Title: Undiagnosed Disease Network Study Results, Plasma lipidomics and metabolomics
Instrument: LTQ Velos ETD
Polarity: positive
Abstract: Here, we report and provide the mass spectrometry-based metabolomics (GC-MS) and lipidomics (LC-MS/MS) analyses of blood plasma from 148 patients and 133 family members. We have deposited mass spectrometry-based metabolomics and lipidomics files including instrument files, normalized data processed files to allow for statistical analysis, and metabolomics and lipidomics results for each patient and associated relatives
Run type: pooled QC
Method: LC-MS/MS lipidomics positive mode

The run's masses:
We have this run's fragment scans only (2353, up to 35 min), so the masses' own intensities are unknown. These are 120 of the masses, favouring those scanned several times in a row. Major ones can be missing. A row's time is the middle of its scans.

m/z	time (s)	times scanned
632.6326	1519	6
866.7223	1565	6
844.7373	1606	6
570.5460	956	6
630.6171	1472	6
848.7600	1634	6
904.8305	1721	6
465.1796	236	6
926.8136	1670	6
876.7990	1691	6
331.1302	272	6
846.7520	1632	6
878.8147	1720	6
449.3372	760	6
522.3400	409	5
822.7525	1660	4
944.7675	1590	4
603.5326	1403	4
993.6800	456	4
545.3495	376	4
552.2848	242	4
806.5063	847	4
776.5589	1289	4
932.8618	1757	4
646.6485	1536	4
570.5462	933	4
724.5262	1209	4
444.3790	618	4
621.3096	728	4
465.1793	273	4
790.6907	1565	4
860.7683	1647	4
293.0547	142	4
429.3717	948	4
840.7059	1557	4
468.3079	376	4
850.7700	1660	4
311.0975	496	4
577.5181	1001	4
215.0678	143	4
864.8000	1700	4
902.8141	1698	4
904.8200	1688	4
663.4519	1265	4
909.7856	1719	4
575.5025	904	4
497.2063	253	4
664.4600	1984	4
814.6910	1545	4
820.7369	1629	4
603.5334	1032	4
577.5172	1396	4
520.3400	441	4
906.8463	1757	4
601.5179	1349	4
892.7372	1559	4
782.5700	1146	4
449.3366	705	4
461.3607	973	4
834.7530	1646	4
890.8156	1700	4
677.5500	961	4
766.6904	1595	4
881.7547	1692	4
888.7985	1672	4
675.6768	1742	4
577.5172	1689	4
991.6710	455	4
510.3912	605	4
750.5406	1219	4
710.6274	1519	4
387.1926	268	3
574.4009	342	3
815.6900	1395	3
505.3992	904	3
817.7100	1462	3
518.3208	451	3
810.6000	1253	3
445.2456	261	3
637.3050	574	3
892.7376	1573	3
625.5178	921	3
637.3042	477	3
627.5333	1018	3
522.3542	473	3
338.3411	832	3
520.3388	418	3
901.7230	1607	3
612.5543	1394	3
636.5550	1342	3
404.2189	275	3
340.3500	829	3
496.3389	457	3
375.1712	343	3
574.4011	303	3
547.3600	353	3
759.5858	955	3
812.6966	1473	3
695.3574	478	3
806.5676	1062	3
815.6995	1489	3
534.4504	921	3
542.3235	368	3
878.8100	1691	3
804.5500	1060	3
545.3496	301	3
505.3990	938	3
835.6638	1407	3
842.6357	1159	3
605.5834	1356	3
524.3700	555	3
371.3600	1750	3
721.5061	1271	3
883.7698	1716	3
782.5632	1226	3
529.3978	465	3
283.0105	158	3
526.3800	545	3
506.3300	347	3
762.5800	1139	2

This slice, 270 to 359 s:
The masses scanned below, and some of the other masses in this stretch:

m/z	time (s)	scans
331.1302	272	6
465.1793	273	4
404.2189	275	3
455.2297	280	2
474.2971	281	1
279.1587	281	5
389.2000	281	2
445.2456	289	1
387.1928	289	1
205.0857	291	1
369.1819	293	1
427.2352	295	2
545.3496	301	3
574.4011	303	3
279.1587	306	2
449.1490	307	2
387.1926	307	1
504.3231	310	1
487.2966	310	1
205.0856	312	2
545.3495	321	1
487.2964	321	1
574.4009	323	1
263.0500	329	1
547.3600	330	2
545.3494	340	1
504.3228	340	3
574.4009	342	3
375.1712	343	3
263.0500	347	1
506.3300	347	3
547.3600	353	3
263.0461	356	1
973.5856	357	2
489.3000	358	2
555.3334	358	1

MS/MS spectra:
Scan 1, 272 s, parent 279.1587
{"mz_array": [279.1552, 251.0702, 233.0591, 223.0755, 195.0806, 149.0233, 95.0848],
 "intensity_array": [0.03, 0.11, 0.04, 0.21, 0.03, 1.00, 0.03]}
[M+H]+ of C16H22O4; a weak lead is Dibutyl phthalate, CCCCOC(=O)c1ccccc1C(=O)OCCCC or something close to it. Estimated probability 0.50. Class: Benzene and substituted derivatives.
Peak formulas, by exact mass: 149.0233 = C8H5O3+

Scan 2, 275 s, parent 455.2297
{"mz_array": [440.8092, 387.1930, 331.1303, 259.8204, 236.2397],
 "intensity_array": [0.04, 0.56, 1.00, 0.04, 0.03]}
Likely formula C25H26N8O ([M+H]+, ion C25H27N8O+). A better scan would help confirm this. Estimated probability 0.76.
Peak formulas, by exact mass: 387.1930 = C22H23N6O+ (C3H4N2 lost); 331.1303 = C18H15N6O+

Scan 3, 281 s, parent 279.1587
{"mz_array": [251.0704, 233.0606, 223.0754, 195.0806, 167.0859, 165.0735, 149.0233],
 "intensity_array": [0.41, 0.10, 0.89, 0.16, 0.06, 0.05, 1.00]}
Ion formula C16H23O4+; adduct and structure open.

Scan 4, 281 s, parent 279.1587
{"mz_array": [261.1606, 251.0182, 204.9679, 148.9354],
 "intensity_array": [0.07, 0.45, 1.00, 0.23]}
Ion formula C16H23O4+; adduct and structure open. A better scan would help confirm this. Some main peaks are unassigned, so the spectrum may be mixed.

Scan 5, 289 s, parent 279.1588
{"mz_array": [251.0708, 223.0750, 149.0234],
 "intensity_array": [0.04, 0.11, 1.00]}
[M+H]+ of C16H22O4; a weak lead is Dibutyl phthalate, CCCCOC(=O)c1ccccc1C(=O)OCCCC or something close to it. Estimated probability 0.51.
Peak formulas, by exact mass: 149.0234 = C8H5O3+

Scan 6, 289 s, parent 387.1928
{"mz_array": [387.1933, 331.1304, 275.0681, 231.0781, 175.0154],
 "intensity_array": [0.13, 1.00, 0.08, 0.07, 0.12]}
Precursor loses C4H8 to 331.1304. Candidate ion formulas, none certain: C19H32O6P+ 0.33.

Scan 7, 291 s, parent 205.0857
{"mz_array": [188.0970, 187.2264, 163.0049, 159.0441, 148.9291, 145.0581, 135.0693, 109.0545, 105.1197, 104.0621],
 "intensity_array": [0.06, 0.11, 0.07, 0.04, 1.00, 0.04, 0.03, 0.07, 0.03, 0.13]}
Tentative composition C12H13O3+. A better scan would help confirm this. Some main peaks are unassigned, so the spectrum may be mixed.

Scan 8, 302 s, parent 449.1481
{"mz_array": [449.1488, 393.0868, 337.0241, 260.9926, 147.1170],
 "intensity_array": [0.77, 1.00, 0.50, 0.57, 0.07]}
Precursor loses C4H8 to 393.0868. By mass alone: 147.1170 C11H15+.

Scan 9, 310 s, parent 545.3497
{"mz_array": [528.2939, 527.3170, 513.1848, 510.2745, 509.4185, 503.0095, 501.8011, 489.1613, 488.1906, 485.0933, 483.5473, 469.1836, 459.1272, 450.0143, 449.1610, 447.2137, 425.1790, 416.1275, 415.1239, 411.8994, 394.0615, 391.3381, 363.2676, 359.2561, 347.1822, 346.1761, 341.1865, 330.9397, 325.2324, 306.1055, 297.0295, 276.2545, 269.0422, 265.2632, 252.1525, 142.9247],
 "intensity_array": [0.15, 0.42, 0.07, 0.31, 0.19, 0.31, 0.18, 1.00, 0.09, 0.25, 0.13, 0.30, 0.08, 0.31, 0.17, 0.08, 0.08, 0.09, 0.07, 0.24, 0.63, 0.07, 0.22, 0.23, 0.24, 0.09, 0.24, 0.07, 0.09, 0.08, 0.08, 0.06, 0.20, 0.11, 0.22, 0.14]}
Tentative composition C31H50N2O4P+. This ion alone may not settle the call. Some main peaks are unassigned, so the spectrum may be mixed.

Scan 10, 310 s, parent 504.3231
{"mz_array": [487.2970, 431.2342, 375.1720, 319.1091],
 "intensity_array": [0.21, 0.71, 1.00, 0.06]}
Tentative composition C29H47NO4P+. Estimated probability 0.59.
Peak formulas, by exact mass: 487.2970 = C29H44O4P+ (NH3 lost); 431.2342 = C25H36O4P+ (C4H11N lost); 375.1720 = C21H28O4P+; 319.1091 = C17H20O4P+
Chance of each structure for C29H43O4P [M+NH4]+: 0.47 CC(C)(C)c1cc2c(c(C(C)(C)C)c1)OP(=O)(O)Oc1c(cc(C(C)(C)C)cc1C(C)(C)C)C2; 0.53 other

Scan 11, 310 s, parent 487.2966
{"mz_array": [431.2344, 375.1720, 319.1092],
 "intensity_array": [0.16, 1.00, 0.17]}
Tentatively CC(C)(C)c1cc2c(c(C(C)(C)C)c1)OP(=O)(O)Oc1c(cc(C(C)(C)C)cc1C(C)(C)C)C2 (C29H43O4P, [M+H]+). Estimated probability 0.53. Class: Organic phosphoric acids and derivatives.
Peak formulas, by exact mass: 431.2344 = C25H36O4P+ (C4H8 lost); 375.1720 = C21H28O4P+; 319.1092 = C17H20O4P+
Chance of each structure for C29H43O4P [M+H]+: 0.53 CC(C)(C)c1cc2c(c(C(C)(C)C)c1)OP(=O)(O)Oc1c(cc(C(C)(C)C)cc1C(C)(C)C)C2; 0.04 CC(C)(C)c1ccc2c(C(C)(C)C)c1Cc1c(C(C)(C)C)ccc(c1C(C)(C)C)OP(=O)(O)O2; 0.04 COP1(=O)Oc2c(cc(C(C)(C)C)cc2C(C)(C)C)-c2cc(C(C)(C)C)cc(C(C)(C)C)c2O1; 0.04 CC(C)(C)c1cc2c(c(C(C)(C)C)c1)Cc1c(cc(C(C)(C)C)cc1C(C)(C)C)OP(=O)(O)O2; 0.35 other

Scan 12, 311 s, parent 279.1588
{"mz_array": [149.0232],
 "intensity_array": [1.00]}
Likely formula C16H22O4 ([M+H]+, ion C16H23O4+). Estimated probability 0.77.
Peak formulas, by exact mass: 149.0232 = C8H5O3+
Chance of each structure for C16H22O4 [M+H]+: 0.27 Dibutyl phthalate, CCCCOC(=O)c1ccccc1C(=O)OCCCC; 0.07 Diisobutyl phthalate, CC(C)COC(=O)c1ccccc1C(=O)OCC(C)C; 0.07 Octyl hydrogen phthalate, CCCCCCCCOC(=O)c1ccccc1C(=O)O; 0.59 other

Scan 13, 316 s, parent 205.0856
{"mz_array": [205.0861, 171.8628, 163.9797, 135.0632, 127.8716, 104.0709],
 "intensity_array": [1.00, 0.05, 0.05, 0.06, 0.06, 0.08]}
Tentative composition C12H13O3+. A better scan would help confirm this.

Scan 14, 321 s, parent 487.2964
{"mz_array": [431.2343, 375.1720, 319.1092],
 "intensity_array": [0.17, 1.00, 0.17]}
Tentatively CC(C)(C)c1cc2c(c(C(C)(C)C)c1)OP(=O)(O)Oc1c(cc(C(C)(C)C)cc1C(C)(C)C)C2 (C29H43O4P, [M+H]+). Estimated probability 0.53. Class: Organic phosphoric acids and derivatives.
Peak formulas, by exact mass: 431.2343 = C25H36O4P+ (C4H8 lost); 375.1720 = C21H28O4P+; 319.1092 = C17H20O4P+
Chance of each structure for C29H43O4P [M+H]+: 0.53 CC(C)(C)c1cc2c(c(C(C)(C)C)c1)OP(=O)(O)Oc1c(cc(C(C)(C)C)cc1C(C)(C)C)C2; 0.04 CC(C)(C)c1ccc2c(C(C)(C)C)c1Cc1c(C(C)(C)C)ccc(c1C(C)(C)C)OP(=O)(O)O2; 0.04 COP1(=O)Oc2c(cc(C(C)(C)C)cc2C(C)(C)C)-c2cc(C(C)(C)C)cc(C(C)(C)C)c2O1; 0.04 CC(C)(C)c1cc2c(c(C(C)(C)C)c1)Cc1c(cc(C(C)(C)C)cc1C(C)(C)C)OP(=O)(O)O2; 0.35 other

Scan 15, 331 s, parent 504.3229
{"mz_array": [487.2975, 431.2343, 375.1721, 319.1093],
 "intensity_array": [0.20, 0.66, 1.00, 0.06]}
Tentative composition C29H47NO4P+. Estimated probability 0.59.
Peak formulas, by exact mass: 487.2975 = C29H44O4P+ (NH3 lost); 431.2343 = C25H36O4P+ (C4H11N lost); 375.1721 = C21H28O4P+; 319.1093 = C17H20O4P+
Chance of each structure for C29H43O4P [M+NH4]+: 0.47 CC(C)(C)c1cc2c(c(C(C)(C)C)c1)OP(=O)(O)Oc1c(cc(C(C)(C)C)cc1C(C)(C)C)C2; 0.53 other

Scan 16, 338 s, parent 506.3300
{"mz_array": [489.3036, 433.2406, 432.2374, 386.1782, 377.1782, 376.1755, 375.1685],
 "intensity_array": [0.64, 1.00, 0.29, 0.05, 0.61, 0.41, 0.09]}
Precursor loses NH3 to 489.3036.

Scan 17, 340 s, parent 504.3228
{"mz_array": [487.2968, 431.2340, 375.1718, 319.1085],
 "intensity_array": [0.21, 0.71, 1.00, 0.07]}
Tentative composition C29H47NO4P+. Estimated probability 0.59.
Peak formulas, by exact mass: 487.2968 = C29H44O4P+ (NH3 lost); 431.2340 = C25H36O4P+ (C4H11N lost); 375.1718 = C21H28O4P+; 319.1085 = C17H20O4P+
Chance of each structure for C29H43O4P [M+NH4]+: 0.47 CC(C)(C)c1cc2c(c(C(C)(C)C)c1)OP(=O)(O)Oc1c(cc(C(C)(C)C)cc1C(C)(C)C)C2; 0.53 other

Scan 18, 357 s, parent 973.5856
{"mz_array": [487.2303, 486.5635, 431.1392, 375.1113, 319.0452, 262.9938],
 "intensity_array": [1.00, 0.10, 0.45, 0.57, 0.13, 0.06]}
Tentative composition C58H87O8P2+. A better scan would help confirm this. Estimated probability 0.82.
Peak formulas, by exact mass: 375.1113 = C16H25O6P2+

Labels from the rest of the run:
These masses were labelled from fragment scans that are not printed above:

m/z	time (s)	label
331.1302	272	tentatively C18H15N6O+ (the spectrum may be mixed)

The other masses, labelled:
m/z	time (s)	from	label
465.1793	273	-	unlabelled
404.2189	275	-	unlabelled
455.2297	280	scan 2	probably C25H26N8O [M+H]+
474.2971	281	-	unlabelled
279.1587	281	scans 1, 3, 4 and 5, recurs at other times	tentatively Dibutyl phthalate or an isomer, C16H22O4 [M+H]+, usually a lab contaminant (perhaps background, or a peak's tail)
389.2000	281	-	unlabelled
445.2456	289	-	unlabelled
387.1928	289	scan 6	unlabelled
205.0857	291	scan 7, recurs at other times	tentatively C12H13O3+ (the spectrum may be mixed) (perhaps background, or a peak's tail)
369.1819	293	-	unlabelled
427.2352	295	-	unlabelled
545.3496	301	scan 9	tentatively C31H50N2O4P+ (the spectrum may be mixed)
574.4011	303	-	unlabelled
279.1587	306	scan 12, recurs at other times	probably C16H22O4 [M+H]+ (perhaps background, or a peak's tail)
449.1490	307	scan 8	unlabelled
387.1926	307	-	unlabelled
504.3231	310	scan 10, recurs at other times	tentatively C29H47NO4P+ (perhaps background, or a peak's tail)
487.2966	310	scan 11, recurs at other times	tentatively CC(C)(C)c1cc2c(c(C(C)(C)C)c1)OP(=O)(O)Oc1c(cc(C(C)(C)C)cc1C(C)(C)C)C2, C29H43O4P [M+H]+, usually a lab contaminant (perhaps background, or a peak's tail)
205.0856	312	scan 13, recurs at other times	tentatively C12H13O3+ (perhaps background, or a peak's tail)
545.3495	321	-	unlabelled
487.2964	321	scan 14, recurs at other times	tentatively CC(C)(C)c1cc2c(c(C(C)(C)C)c1)OP(=O)(O)Oc1c(cc(C(C)(C)C)cc1C(C)(C)C)C2, C29H43O4P [M+H]+, usually a lab contaminant (perhaps background, or a peak's tail)
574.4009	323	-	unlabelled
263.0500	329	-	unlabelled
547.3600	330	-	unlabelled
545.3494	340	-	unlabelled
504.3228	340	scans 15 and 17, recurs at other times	tentatively C29H47NO4P+ (perhaps background, or a peak's tail)
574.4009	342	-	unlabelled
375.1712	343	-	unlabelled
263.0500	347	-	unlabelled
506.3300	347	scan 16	unlabelled
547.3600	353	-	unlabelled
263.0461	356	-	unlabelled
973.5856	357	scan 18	tentatively C58H87O8P2+
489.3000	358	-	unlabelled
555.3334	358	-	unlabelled